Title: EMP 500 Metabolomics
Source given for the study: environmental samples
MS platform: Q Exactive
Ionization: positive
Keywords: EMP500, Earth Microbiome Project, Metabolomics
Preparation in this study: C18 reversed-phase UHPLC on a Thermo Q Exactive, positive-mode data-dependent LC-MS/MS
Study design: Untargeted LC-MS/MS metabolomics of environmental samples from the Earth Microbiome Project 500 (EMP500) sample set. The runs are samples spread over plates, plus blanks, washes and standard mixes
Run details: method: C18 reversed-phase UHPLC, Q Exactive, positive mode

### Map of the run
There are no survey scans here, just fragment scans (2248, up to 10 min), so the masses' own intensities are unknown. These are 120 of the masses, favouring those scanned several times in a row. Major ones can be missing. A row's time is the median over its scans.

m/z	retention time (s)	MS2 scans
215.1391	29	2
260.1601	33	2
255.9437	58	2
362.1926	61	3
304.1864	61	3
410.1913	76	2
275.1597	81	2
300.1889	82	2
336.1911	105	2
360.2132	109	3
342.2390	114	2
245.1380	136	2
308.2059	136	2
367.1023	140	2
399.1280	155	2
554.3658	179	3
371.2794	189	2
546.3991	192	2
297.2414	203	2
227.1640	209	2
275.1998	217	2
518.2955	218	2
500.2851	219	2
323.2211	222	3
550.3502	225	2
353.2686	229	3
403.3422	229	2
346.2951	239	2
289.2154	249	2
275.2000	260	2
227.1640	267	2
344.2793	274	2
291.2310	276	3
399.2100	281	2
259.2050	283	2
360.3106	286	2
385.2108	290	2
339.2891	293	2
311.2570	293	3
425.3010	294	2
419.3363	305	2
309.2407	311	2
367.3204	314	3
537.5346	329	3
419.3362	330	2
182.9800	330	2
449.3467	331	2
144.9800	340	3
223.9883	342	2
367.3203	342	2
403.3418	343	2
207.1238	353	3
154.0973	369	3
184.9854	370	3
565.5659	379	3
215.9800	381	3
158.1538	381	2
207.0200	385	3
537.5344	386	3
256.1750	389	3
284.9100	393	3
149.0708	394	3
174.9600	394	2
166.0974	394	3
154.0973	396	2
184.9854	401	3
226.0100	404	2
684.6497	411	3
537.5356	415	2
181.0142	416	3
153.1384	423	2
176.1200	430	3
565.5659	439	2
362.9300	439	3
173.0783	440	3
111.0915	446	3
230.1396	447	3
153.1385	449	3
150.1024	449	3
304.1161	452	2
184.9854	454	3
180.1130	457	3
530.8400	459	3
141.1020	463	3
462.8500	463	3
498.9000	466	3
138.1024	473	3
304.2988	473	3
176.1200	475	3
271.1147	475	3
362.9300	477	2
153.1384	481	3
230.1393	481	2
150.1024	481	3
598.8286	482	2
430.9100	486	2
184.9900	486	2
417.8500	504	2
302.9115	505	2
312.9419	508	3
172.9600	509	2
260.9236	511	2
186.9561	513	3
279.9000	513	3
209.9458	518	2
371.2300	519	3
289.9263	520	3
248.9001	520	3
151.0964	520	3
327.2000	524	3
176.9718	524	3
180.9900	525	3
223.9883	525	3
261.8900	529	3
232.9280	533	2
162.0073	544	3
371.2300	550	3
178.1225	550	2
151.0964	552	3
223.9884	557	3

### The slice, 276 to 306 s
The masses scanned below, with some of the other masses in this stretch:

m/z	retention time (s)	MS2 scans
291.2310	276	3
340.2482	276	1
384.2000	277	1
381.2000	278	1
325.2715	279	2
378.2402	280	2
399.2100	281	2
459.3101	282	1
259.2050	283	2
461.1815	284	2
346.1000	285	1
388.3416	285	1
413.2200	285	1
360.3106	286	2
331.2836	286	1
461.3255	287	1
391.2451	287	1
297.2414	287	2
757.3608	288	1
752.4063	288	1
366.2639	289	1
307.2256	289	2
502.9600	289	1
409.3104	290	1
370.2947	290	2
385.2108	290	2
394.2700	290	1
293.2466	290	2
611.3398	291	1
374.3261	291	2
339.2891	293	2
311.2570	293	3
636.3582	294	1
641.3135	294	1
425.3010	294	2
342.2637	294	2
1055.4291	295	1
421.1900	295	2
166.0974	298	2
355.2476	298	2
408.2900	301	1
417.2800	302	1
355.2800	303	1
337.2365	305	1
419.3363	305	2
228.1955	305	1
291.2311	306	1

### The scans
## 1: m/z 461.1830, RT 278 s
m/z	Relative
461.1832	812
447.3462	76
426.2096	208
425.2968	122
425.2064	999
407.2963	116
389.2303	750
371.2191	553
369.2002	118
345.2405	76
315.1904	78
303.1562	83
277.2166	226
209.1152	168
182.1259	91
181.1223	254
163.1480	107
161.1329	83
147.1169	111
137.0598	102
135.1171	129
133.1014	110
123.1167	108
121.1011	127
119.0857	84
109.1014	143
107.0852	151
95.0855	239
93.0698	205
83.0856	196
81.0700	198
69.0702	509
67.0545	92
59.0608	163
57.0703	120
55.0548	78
Neutral losses: HCl to 425.2064. By mass alone: 163.1480 C12H19+, 161.1329 C12H17+, 147.1169 C11H15+, 135.1171 C10H15+, 133.1014 C10H13+, 123.1167 C9H15+, 121.1011 C9H13+, 119.0857 C9H11+, 109.1014 C8H13+, 107.0852 C8H11+, 95.0855 C7H11+, 93.0698 C7H9+, 83.0856 C6H11+, 81.0700 C6H9+, 69.0702 C5H9+, 67.0545 C5H7+, 59.0608 C2H7N2+, 57.0703 C4H9+, 55.0548 C4H7+.

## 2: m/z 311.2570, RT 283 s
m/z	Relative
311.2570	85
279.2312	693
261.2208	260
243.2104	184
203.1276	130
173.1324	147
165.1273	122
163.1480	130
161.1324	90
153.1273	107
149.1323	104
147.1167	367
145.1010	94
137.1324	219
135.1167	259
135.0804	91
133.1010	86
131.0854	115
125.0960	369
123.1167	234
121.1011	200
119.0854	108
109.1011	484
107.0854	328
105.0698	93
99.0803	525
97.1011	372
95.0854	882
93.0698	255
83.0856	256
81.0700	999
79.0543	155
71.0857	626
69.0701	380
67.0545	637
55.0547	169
Ion formula C19H35O3+; adduct and structure open. Likely class: Fatty Acyls.
Annotated peaks:
  m/z 311.2570 C19H35O3+ precursor
  m/z 279.2312 C18H31O2+ loss of CH4O
  m/z 261.2208 C18H29O+
  m/z 243.2104 C18H27+
  m/z 165.1273 C11H17O+
  m/z 163.1480 C12H19+
  m/z 161.1324 C12H17+
  m/z 153.1273 C10H17O+
  m/z 149.1323 C11H17+
  m/z 147.1167 C11H15+
  m/z 145.1010 C11H13+
  m/z 137.1324 C10H17+
  m/z 135.1167 C10H15+
  m/z 135.0804 C9H11O+
  m/z 133.1010 C10H13+
  m/z 131.0854 C10H11+
  m/z 125.0960 C8H13O+
  m/z 123.1167 C9H15+
  m/z 121.1011 C9H13+
  m/z 119.0854 C9H11+
  m/z 109.1011 C8H13+
  m/z 107.0854 C8H11+
  m/z 105.0698 C8H9+
  m/z 99.0803 C6H11O+
  m/z 97.1011 C7H13+
  m/z 95.0854 C7H11+
  m/z 93.0698 C7H9+
  m/z 83.0856 C6H11+
  m/z 81.0700 C6H9+
  m/z 79.0543 C6H7+
  m/z 71.0857 C5H11+
  m/z 69.0701 C5H9+
  m/z 67.0545 C5H7+
  m/z 55.0547 C4H7+

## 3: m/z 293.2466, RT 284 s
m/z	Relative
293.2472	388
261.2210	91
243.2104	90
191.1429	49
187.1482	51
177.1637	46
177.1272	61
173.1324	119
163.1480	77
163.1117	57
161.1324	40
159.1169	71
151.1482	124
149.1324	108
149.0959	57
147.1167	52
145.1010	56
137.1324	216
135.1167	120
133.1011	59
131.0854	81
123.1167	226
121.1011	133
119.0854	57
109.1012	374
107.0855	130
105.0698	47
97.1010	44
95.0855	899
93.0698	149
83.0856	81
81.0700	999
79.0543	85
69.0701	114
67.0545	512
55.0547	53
Ion formula C19H33O2+; adduct and structure open. Likely class: Fatty Acyls.
Annotated peaks:
  m/z 293.2472 C19H33O2+ precursor
  m/z 261.2210 C18H29O+ loss of CH4O
  m/z 243.2104 C18H27+
  m/z 191.1429 C13H19O+
  m/z 177.1637 C13H21+
  m/z 177.1272 C12H17O+
  m/z 163.1480 C12H19+
  m/z 163.1117 C11H15O+
  m/z 159.1169 C12H15+
  m/z 151.1482 C11H19+
  m/z 149.1324 C11H17+
  m/z 149.0959 C10H13O+
  m/z 147.1167 C11H15+
  m/z 145.1010 C11H13+
  m/z 137.1324 C10H17+
  m/z 135.1167 C10H15+
  m/z 133.1011 C10H13+
  m/z 131.0854 C10H11+
  m/z 123.1167 C9H15+
  m/z 121.1011 C9H13+
  m/z 119.0854 C9H11+
  m/z 109.1012 C8H13+
  m/z 107.0855 C8H11+
  m/z 105.0698 C8H9+
  m/z 97.1010 C7H13+
  m/z 95.0855 C7H11+
  m/z 93.0698 C7H9+
  m/z 83.0856 C6H11+
  m/z 81.0700 C6H9+
  m/z 79.0543 C6H7+
  m/z 69.0701 C5H9+
  m/z 67.0545 C5H7+
  m/z 55.0547 C4H7+

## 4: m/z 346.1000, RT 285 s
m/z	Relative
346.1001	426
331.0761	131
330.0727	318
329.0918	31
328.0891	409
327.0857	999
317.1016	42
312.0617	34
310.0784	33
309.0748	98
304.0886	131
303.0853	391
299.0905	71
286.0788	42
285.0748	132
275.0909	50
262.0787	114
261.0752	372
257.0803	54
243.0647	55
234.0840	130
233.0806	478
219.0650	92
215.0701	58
Likely metal adduct ion.

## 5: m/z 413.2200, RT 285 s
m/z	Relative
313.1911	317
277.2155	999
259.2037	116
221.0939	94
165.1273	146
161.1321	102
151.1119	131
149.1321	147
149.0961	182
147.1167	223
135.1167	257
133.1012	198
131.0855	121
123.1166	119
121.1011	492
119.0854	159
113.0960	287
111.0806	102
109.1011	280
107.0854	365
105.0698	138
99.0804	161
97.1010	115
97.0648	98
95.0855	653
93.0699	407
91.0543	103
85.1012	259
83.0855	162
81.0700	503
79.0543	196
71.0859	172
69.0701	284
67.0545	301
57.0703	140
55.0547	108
By mass alone: 161.1321 C12H17+, 151.1119 C10H15O+, 149.1321 C11H17+, 149.0961 C10H13O+, 147.1167 C11H15+, 135.1167 C10H15+, 133.1012 C10H13+, 131.0855 C10H11+, 123.1166 C9H15+, 121.1011 C9H13+, 119.0854 C9H11+, 111.0806 C7H11O+, 109.1011 C8H13+, 107.0854 C8H11+, 105.0698 C8H9+, 97.1010 C7H13+, 97.0648 C6H9O+, 95.0855 C7H11+, 93.0699 C7H9+, 91.0543 C7H7+, 85.1012 C6H13+, 83.0855 C6H11+, 81.0700 C6H9+, 79.0543 C6H7+, 71.0859 C5H11+, 69.0701 C5H9+, 67.0545 C5H7+, 57.0703 C4H9+, 55.0547 C4H7+.

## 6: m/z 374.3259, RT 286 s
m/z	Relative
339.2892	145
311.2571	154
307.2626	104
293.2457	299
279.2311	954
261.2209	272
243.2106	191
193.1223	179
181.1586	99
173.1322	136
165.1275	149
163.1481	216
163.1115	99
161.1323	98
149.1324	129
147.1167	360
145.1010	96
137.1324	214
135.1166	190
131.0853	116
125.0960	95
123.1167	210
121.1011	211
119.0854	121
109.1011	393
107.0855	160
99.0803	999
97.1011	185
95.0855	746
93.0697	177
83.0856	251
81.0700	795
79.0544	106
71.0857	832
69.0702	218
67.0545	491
C21H44NO4+; most likely C21H40O4 as [M+NH4]+. No structure assigned.
Annotated peaks:
  m/z 339.2892 C21H39O3+ loss of H2O + NH3
  m/z 311.2571 C19H35O3+
  m/z 307.2626 C20H35O2+
  m/z 279.2311 C18H31O2+
  m/z 261.2209 C18H29O+
  m/z 243.2106 C18H27+
  m/z 193.1223 C12H17O2+
  m/z 181.1586 C12H21O+
  m/z 173.1322 C13H17+
  m/z 165.1275 C11H17O+
  m/z 163.1481 C12H19+
  m/z 163.1115 C11H15O+
  m/z 161.1323 C12H17+
  m/z 149.1324 C11H17+
  m/z 147.1167 C11H15+
  m/z 145.1010 C11H13+
  m/z 137.1324 C10H17+
  m/z 135.1166 C10H15+
  m/z 131.0853 C10H11+
  m/z 125.0960 C8H13O+
  m/z 123.1167 C9H15+
  m/z 121.1011 C9H13+
  m/z 119.0854 C9H11+
  m/z 109.1011 C8H13+
  m/z 107.0855 C8H11+
  m/z 99.0803 C6H11O+
  m/z 97.1011 C7H13+
  m/z 95.0855 C7H11+
  m/z 93.0697 C7H9+
  m/z 83.0856 C6H11+
  m/z 81.0700 C6H9+
  m/z 79.0544 C6H7+
  m/z 71.0857 C5H11+
  m/z 69.0702 C5H9+
  m/z 67.0545 C5H7+

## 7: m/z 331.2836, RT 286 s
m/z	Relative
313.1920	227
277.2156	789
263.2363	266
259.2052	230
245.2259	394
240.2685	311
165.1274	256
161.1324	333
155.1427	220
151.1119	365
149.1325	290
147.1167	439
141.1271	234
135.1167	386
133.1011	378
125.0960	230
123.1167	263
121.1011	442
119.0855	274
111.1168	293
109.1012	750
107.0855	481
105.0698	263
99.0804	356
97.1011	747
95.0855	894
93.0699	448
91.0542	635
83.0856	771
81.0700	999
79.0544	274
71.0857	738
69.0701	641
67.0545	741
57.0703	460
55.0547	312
C19H39O4+; most likely C19H38O4 as [M+H]+. No structure assigned.
Annotated peaks:
  m/z 263.2363 C18H31O+
  m/z 245.2259 C18H29+
  m/z 165.1274 C11H17O+
  m/z 161.1324 C12H17+
  m/z 155.1427 C10H19O+
  m/z 151.1119 C10H15O+
  m/z 149.1325 C11H17+
  m/z 147.1167 C11H15+
  m/z 141.1271 C9H17O+
  m/z 135.1167 C10H15+
  m/z 133.1011 C10H13+
  m/z 125.0960 C8H13O+
  m/z 123.1167 C9H15+
  m/z 121.1011 C9H13+
  m/z 119.0855 C9H11+
  m/z 111.1168 C8H15+
  m/z 109.1012 C8H13+
  m/z 107.0855 C8H11+
  m/z 105.0698 C8H9+
  m/z 99.0804 C6H11O+
  m/z 97.1011 C7H13+
  m/z 95.0855 C7H11+
  m/z 93.0699 C7H9+
  m/z 91.0542 C7H7+
  m/z 83.0856 C6H11+
  m/z 81.0700 C6H9+
  m/z 79.0544 C6H7+
  m/z 71.0857 C5H11+
  m/z 69.0701 C5H9+
  m/z 67.0545 C5H7+
  m/z 57.0703 C4H9+
  m/z 55.0547 C4H7+

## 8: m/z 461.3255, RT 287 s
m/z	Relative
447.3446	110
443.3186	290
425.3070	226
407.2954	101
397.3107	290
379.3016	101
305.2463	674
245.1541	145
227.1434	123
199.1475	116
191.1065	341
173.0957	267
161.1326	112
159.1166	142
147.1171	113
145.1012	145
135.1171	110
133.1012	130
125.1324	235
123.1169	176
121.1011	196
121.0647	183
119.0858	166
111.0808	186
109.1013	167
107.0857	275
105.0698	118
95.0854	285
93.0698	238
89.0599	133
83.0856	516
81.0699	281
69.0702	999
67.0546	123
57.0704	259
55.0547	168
Ion formula C28H45O5+; adduct and structure open.
Annotated peaks:
  m/z 425.3070 C28H41O3+ loss of 2 H2O
  m/z 407.2954 C28H39O2+ loss of 3 H2O
  m/z 397.3107 C27H41O2+ loss of CH2O2 + H2O
  m/z 379.3016 C27H39O+
  m/z 305.2463 C20H33O2+
  m/z 245.1541 C16H21O2+
  m/z 227.1434 C16H19O+
  m/z 199.1475 C15H19+
  m/z 191.1065 C12H15O2+
  m/z 173.0957 C12H13O+
  m/z 161.1326 C12H17+
  m/z 159.1166 C12H15+
  m/z 147.1171 C11H15+
  m/z 145.1012 C11H13+
  m/z 135.1171 C10H15+
  m/z 133.1012 C10H13+
  m/z 125.1324 C9H17+
  m/z 123.1169 C9H15+
  m/z 121.1011 C9H13+
  m/z 121.0647 C8H9O+
  m/z 119.0858 C9H11+
  m/z 111.0808 C7H11O+
  m/z 109.1013 C8H13+
  m/z 107.0857 C8H11+
  m/z 105.0698 C8H9+
  m/z 95.0854 C7H11+
  m/z 93.0698 C7H9+
  m/z 83.0856 C6H11+
  m/z 81.0699 C6H9+
  m/z 69.0702 C5H9+
  m/z 67.0546 C5H7+
  m/z 57.0704 C4H9+
  m/z 55.0547 C4H7+

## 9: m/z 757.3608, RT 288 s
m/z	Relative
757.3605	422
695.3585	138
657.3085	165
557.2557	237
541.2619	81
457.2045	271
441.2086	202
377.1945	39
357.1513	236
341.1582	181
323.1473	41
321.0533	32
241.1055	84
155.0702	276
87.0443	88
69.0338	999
By mass alone: 87.0443 C4H7O2+, 69.0338 C4H5O+.

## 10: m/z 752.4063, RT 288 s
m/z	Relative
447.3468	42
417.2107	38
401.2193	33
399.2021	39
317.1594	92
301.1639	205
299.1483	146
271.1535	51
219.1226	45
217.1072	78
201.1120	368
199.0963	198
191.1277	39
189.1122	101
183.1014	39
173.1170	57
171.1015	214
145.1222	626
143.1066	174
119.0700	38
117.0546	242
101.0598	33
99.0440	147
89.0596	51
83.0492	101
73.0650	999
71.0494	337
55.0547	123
Ranked ion formulas (unconfirmed): C35H62NO16+, score 0.53. If right, neutral C35H58O16, [M+NH4]+. Under C35H62NO16+: assigned ions: 447.3468 C28H47O4+, 317.1594 C15H25O7+, 301.1639 C15H25O6+, 299.1483 C15H23O6+, 271.1535 C14H23O5+, 219.1226 C10H19O5+, 217.1072 C10H17O5+, 201.1120 C10H17O4+, 199.0963 C10H15O4+, 189.1122 C9H17O4+, 173.1170 C9H17O3+, 171.1015 C9H15O3+, 145.1222 C8H17O2+, 143.1066 C8H15O2+, 117.0546 C5H9O3+, 99.0440 C5H7O2+, 89.0596 C4H9O2+, 83.0492 C5H7O+, 73.0650 C4H9O+, 71.0494 C4H7O+, 55.0547 C4H7+.

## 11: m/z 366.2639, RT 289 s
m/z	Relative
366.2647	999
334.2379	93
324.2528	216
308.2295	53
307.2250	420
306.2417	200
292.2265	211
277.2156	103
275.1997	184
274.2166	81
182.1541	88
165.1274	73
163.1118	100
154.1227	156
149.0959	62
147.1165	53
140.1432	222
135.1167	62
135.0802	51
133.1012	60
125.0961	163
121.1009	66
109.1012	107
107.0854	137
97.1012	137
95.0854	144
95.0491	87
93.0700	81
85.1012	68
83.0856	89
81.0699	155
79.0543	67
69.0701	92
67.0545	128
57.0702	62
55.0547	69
Ion formula C21H36NO4+; adduct and structure open.
Annotated peaks:
  m/z 366.2647 C21H36NO4+ precursor
  m/z 334.2379 C20H32NO3+ loss of CH4O
  m/z 324.2528 C19H34NO3+ loss of C2H2O
  m/z 307.2250 C19H31O3+ loss of C2H5NO
  m/z 306.2417 C19H32NO2+ loss of C2H4O2
  m/z 292.2265 C18H30NO2+ loss of C3H6O2
  m/z 277.2156 C18H29O2+ loss of C3H7NO2
  m/z 275.1997 C18H27O2+ loss of C3H9NO2
  m/z 274.2166 C18H28NO+ loss of C3H8O3
  m/z 182.1541 C11H20NO+
  m/z 165.1274 C11H17O+
  m/z 163.1118 C11H15O+
  m/z 154.1227 C9H16NO+
  m/z 149.0959 C10H13O+
  m/z 147.1165 C11H15+
  m/z 140.1432 C9H18N+
  m/z 135.1167 C10H15+
  m/z 135.0802 C9H11O+
  m/z 133.1012 C10H13+
  m/z 125.0961 C8H13O+
  m/z 121.1009 C9H13+
  m/z 109.1012 C8H13+
  m/z 107.0854 C8H11+
  m/z 97.1012 C7H13+
  m/z 95.0854 C7H11+
  m/z 95.0491 C6H7O+
  m/z 93.0700 C7H9+
  m/z 85.1012 C6H13+
  m/z 83.0856 C6H11+
  m/z 81.0699 C6H9+
  m/z 79.0543 C6H7+
  m/z 69.0701 C5H9+
  m/z 67.0545 C5H7+
  m/z 57.0702 C4H9+
  m/z 55.0547 C4H7+

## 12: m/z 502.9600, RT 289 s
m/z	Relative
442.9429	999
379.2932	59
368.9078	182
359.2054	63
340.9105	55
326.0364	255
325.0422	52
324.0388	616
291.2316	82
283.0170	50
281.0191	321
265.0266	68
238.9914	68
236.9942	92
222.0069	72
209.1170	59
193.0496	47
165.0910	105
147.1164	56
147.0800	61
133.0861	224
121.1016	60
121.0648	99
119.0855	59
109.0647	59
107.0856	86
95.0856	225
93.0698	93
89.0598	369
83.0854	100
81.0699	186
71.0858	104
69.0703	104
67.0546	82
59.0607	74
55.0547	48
By mass alone: 147.1164 C11H15+, 133.0861 C6H13O3+, 121.1016 C9H13+, 121.0648 C8H9O+, 119.0855 C9H11+, 107.0856 C8H11+, 95.0856 C7H11+, 93.0698 C7H9+, 89.0598 C4H9O2+, 83.0854 C6H11+, 81.0699 C6H9+, 71.0858 C5H11+, 69.0703 C5H9+, 67.0546 C5H7+, 59.0607 C2H7N2+. Commonly read as 133.0861 (polyethylene glycol unit), 89.0598 (polyethylene glycol unit), though other structures fit.

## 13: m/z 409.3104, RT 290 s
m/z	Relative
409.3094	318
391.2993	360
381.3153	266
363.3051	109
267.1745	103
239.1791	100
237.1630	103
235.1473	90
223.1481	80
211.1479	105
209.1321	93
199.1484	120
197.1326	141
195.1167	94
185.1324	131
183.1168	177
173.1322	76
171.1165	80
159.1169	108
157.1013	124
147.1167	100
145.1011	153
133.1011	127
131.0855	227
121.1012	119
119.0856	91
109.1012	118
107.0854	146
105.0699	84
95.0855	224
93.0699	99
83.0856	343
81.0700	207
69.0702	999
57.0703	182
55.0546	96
Ion formula C28H41O2+; adduct and structure open.
Annotated peaks:
  m/z 409.3094 C28H41O2+ precursor
  m/z 391.2993 C28H39O+ loss of H2O
  m/z 381.3153 C27H41O+ loss of CO
  m/z 363.3051 C27H39+ loss of CH2O2
  m/z 267.1745 C19H23O+
  m/z 239.1791 C18H23+
  m/z 237.1630 C18H21+
  m/z 235.1473 C18H19+
  m/z 223.1481 C17H19+
  m/z 211.1479 C16H19+
  m/z 209.1321 C16H17+
  m/z 199.1484 C15H19+
  m/z 197.1326 C15H17+
  m/z 195.1167 C15H15+
  m/z 185.1324 C14H17+
  m/z 183.1168 C14H15+
  m/z 173.1322 C13H17+
  m/z 171.1165 C13H15+
  m/z 159.1169 C12H15+
  m/z 157.1013 C12H13+
  m/z 147.1167 C11H15+
  m/z 145.1011 C11H13+
  m/z 133.1011 C10H13+
  m/z 131.0855 C10H11+
  m/z 121.1012 C9H13+
  m/z 119.0856 C9H11+
  m/z 109.1012 C8H13+
  m/z 107.0854 C8H11+
  m/z 105.0699 C8H9+
  m/z 95.0855 C7H11+
  m/z 93.0699 C7H9+
  m/z 83.0856 C6H11+
  m/z 81.0700 C6H9+
  m/z 69.0702 C5H9+
  m/z 57.0703 C4H9+
  m/z 55.0546 C4H7+

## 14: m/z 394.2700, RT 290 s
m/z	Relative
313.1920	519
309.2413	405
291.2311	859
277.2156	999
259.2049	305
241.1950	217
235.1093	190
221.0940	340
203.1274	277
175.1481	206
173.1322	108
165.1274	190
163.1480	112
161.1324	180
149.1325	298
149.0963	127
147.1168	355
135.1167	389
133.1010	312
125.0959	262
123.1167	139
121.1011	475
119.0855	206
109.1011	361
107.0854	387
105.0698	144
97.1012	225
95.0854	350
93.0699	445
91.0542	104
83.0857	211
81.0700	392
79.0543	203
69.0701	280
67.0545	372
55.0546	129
A weak lead: NAE 22:6, C24H37NO2, [M+Na]+. Another ion of the same compound would help confirm this.
Annotated peaks:
  m/z 309.2413 C20H32NNa+•
  m/z 291.2311 C19H31O2+
  m/z 277.2156 C18H29O2+
  m/z 259.2049 C18H27O+
  m/z 241.1950 C18H25+
  m/z 235.1093 C15H16NaO+
  m/z 221.0940 C14H14NaO+
  m/z 175.1481 C13H19+
  m/z 173.1322 C13H17+
  m/z 165.1274 C11H17O+
  m/z 163.1480 C12H19+
  m/z 161.1324 C12H17+
  m/z 149.1325 C11H17+
  m/z 149.0963 C10H13O+
  m/z 147.1168 C11H15+
  m/z 135.1167 C10H15+
  m/z 133.1010 C10H13+
  m/z 125.0959 C8H13O+
  m/z 123.1167 C9H15+
  m/z 121.1011 C9H13+
  m/z 119.0855 C9H11+
  m/z 109.1011 C8H13+
  m/z 107.0854 C8H11+
  m/z 105.0698 C8H9+
  m/z 97.1012 C7H13+
  m/z 95.0854 C7H11+
  m/z 93.0699 C7H9+
  m/z 91.0542 C7H7+
  m/z 83.0857 C6H11+
  m/z 81.0700 C6H9+
  m/z 79.0543 C6H7+
  m/z 69.0701 C5H9+
  m/z 67.0545 C5H7+
  m/z 55.0546 C4H7+

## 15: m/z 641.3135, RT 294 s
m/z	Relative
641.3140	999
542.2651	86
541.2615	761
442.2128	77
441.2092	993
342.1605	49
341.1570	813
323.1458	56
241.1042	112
C30H50NaO13+; most likely C30H50O13 as [M+Na]+. No structure assigned. Another ion of the same compound would help confirm this.
Annotated peaks:
  m/z 641.3140 C30H50NaO13+ precursor
  m/z 441.2092 C20H34NaO9+
  m/z 341.1570 C15H26NaO7+
  m/z 323.1458 C15H24NaO6+
  m/z 241.1042 C10H18NaO5+

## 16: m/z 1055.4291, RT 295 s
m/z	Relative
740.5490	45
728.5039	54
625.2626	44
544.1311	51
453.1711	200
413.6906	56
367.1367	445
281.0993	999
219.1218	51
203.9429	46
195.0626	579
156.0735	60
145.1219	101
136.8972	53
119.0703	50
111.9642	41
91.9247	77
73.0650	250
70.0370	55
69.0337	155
Tentative composition C48H72NaO24+.
Annotated peaks:
  m/z 281.0993 C12H18NaO6+
  m/z 219.1218 C10H19O5+
  m/z 195.0626 C8H12NaO4+
  m/z 145.1219 C8H17O2+
  m/z 119.0703 C5H11O3+
  m/z 73.0650 C4H9O+
  m/z 69.0337 C4H5O+

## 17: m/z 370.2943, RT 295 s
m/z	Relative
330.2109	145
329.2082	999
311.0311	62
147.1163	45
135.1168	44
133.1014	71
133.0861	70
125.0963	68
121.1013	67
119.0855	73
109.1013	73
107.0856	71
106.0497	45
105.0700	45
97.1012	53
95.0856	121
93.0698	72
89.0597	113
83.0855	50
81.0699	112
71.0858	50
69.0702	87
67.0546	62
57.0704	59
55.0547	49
C21H40NO4+; most likely C21H36O4 as [M+NH4]+. No structure assigned. Much of the strong signal is not assigned to this ion.

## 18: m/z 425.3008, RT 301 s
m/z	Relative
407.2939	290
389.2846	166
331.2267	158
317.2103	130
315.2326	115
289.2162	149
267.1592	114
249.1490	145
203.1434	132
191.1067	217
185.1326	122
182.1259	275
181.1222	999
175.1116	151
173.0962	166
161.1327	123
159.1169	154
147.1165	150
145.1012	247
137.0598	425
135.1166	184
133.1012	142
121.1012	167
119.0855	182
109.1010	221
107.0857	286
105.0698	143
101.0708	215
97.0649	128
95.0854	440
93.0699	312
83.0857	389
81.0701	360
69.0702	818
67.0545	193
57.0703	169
Ranked ion formulas (unconfirmed): C23H41N2O5+, score 0.58; C21H46O6P+, score 0.35. If right, neutral C23H40N2O5, [M+H]+. Under C23H41N2O5+: peaks explained: 331.2267 C21H31O3+, 317.2103 C20H29O3+, 315.2326 C21H31O2+, 289.2162 C19H29O2+, 267.1592 C15H23O4+, 249.1490 C15H21O3+, 203.1434 C14H19O+, 191.1067 C12H15O2+, 185.1326 C14H17+, 181.1222 C11H17O2+, 175.1116 C12H15O+, 173.0962 C12H13O+, 161.1327 C12H17+, 159.1169 C12H15+, 147.1165 C11H15+, 145.1012 C11H13+, 137.0598 C8H9O2+, 135.1166 C10H15+, 133.1012 C10H13+, 121.1012 C9H13+, 119.0855 C9H11+, 109.1010 C8H13+, 107.0857 C8H11+, 105.0698 C8H9+, 101.0708 C4H9N2O+, 97.0649 C6H9O+, 95.0854 C7H11+, 93.0699 C7H9+, 83.0857 C6H11+, 81.0701 C6H9+, 69.0702 C5H9+, 67.0545 C5H7+, 57.0703 C4H9+.

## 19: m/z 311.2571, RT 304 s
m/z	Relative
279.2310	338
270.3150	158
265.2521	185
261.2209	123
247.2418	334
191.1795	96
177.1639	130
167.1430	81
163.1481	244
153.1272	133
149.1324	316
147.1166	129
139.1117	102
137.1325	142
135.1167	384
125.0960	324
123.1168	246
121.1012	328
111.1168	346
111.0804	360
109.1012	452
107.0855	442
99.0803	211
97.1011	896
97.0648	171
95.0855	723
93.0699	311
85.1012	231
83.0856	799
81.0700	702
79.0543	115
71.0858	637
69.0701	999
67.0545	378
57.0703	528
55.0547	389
C19H35O3+; most likely C19H36O4 as [M+H-H2O]+. No structure assigned. Likely class: Glycerolipids.
Annotated peaks:
  m/z 279.2310 C18H31O2+ loss of CH4O
  m/z 265.2521 C18H33O+ loss of CH2O2
  m/z 261.2209 C18H29O+
  m/z 247.2418 C18H31+ loss of CH2O2 + H2O
  m/z 191.1795 C14H23+
  m/z 177.1639 C13H21+
  m/z 167.1430 C11H19O+
  m/z 163.1481 C12H19+
  m/z 153.1272 C10H17O+
  m/z 149.1324 C11H17+
  m/z 147.1166 C11H15+
  m/z 139.1117 C9H15O+
  m/z 137.1325 C10H17+
  m/z 135.1167 C10H15+
  m/z 125.0960 C8H13O+
  m/z 123.1168 C9H15+
  m/z 121.1012 C9H13+
  m/z 111.1168 C8H15+
  m/z 111.0804 C7H11O+
  m/z 109.1012 C8H13+
  m/z 107.0855 C8H11+
  m/z 99.0803 C6H11O+
  m/z 97.1011 C7H13+
  m/z 97.0648 C6H9O+
  m/z 95.0855 C7H11+
  m/z 93.0699 C7H9+
  m/z 85.1012 C6H13+
  m/z 83.0856 C6H11+
  m/z 81.0700 C6H9+
  m/z 79.0543 C6H7+
  m/z 71.0858 C5H11+
  m/z 69.0701 C5H9+
  m/z 67.0545 C5H7+
  m/z 57.0703 C4H9+
  m/z 55.0547 C4H7+

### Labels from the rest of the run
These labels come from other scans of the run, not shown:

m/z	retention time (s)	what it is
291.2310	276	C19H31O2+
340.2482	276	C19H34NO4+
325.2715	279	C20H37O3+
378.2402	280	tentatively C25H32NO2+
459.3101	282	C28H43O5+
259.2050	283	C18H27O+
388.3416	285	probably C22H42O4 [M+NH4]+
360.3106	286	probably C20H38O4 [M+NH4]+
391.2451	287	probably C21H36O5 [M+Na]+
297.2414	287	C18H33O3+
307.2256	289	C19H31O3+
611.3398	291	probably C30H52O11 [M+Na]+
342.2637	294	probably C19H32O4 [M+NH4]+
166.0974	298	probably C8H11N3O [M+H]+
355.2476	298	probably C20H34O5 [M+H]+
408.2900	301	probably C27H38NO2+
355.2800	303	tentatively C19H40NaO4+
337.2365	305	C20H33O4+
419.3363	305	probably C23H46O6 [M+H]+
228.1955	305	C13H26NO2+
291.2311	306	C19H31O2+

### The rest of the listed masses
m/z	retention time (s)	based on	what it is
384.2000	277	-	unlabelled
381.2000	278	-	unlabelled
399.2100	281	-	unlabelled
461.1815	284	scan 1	unlabelled
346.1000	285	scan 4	probably a metal adduct ion
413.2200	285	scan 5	unlabelled
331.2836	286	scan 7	probably C19H38O4 [M+H]+
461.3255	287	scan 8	C28H45O5+
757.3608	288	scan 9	unlabelled
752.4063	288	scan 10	unlabelled
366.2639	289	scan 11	C21H36NO4+
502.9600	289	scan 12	unlabelled
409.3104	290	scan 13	C28H41O2+
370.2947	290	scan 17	probably C21H36O4 [M+NH4]+ (the spectrum may be mixed)
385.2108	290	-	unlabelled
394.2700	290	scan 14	tentatively NAE 22:6, C24H37NO2 [M+Na]+
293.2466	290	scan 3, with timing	probably [M+H-2H2O]+ of the molecule that gives 311.2570 (C19H36O4)
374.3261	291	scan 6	probably C21H40O4 [M+NH4]+
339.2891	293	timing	probably [M+H-H2O]+ of the molecule that gives 374.3261 (C21H40O4)
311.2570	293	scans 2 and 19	probably C19H36O4 [M+H-H2O]+
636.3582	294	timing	probably [M+NH4]+ of the molecule that gives 641.3135 (C30H50O13)
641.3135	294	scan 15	probably C30H50O13 [M+Na]+
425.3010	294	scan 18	unlabelled
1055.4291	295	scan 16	tentatively C48H72NaO24+
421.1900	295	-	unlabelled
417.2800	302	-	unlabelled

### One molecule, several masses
- At 291 s, 2 masses probably come from one molecule, C21H40O4: 374.3261 [M+NH4]+ and 339.2891 [M+H-H2O]+.
- At 293 s, 2 masses probably come from one molecule, C19H36O4: 311.2570 [M+H-H2O]+ and 293.2466 [M+H-2H2O]+.
- At 294 s, 2 masses probably come from one molecule, C30H50O13: 641.3135 [M+Na]+ and 636.3582 [M+NH4]+.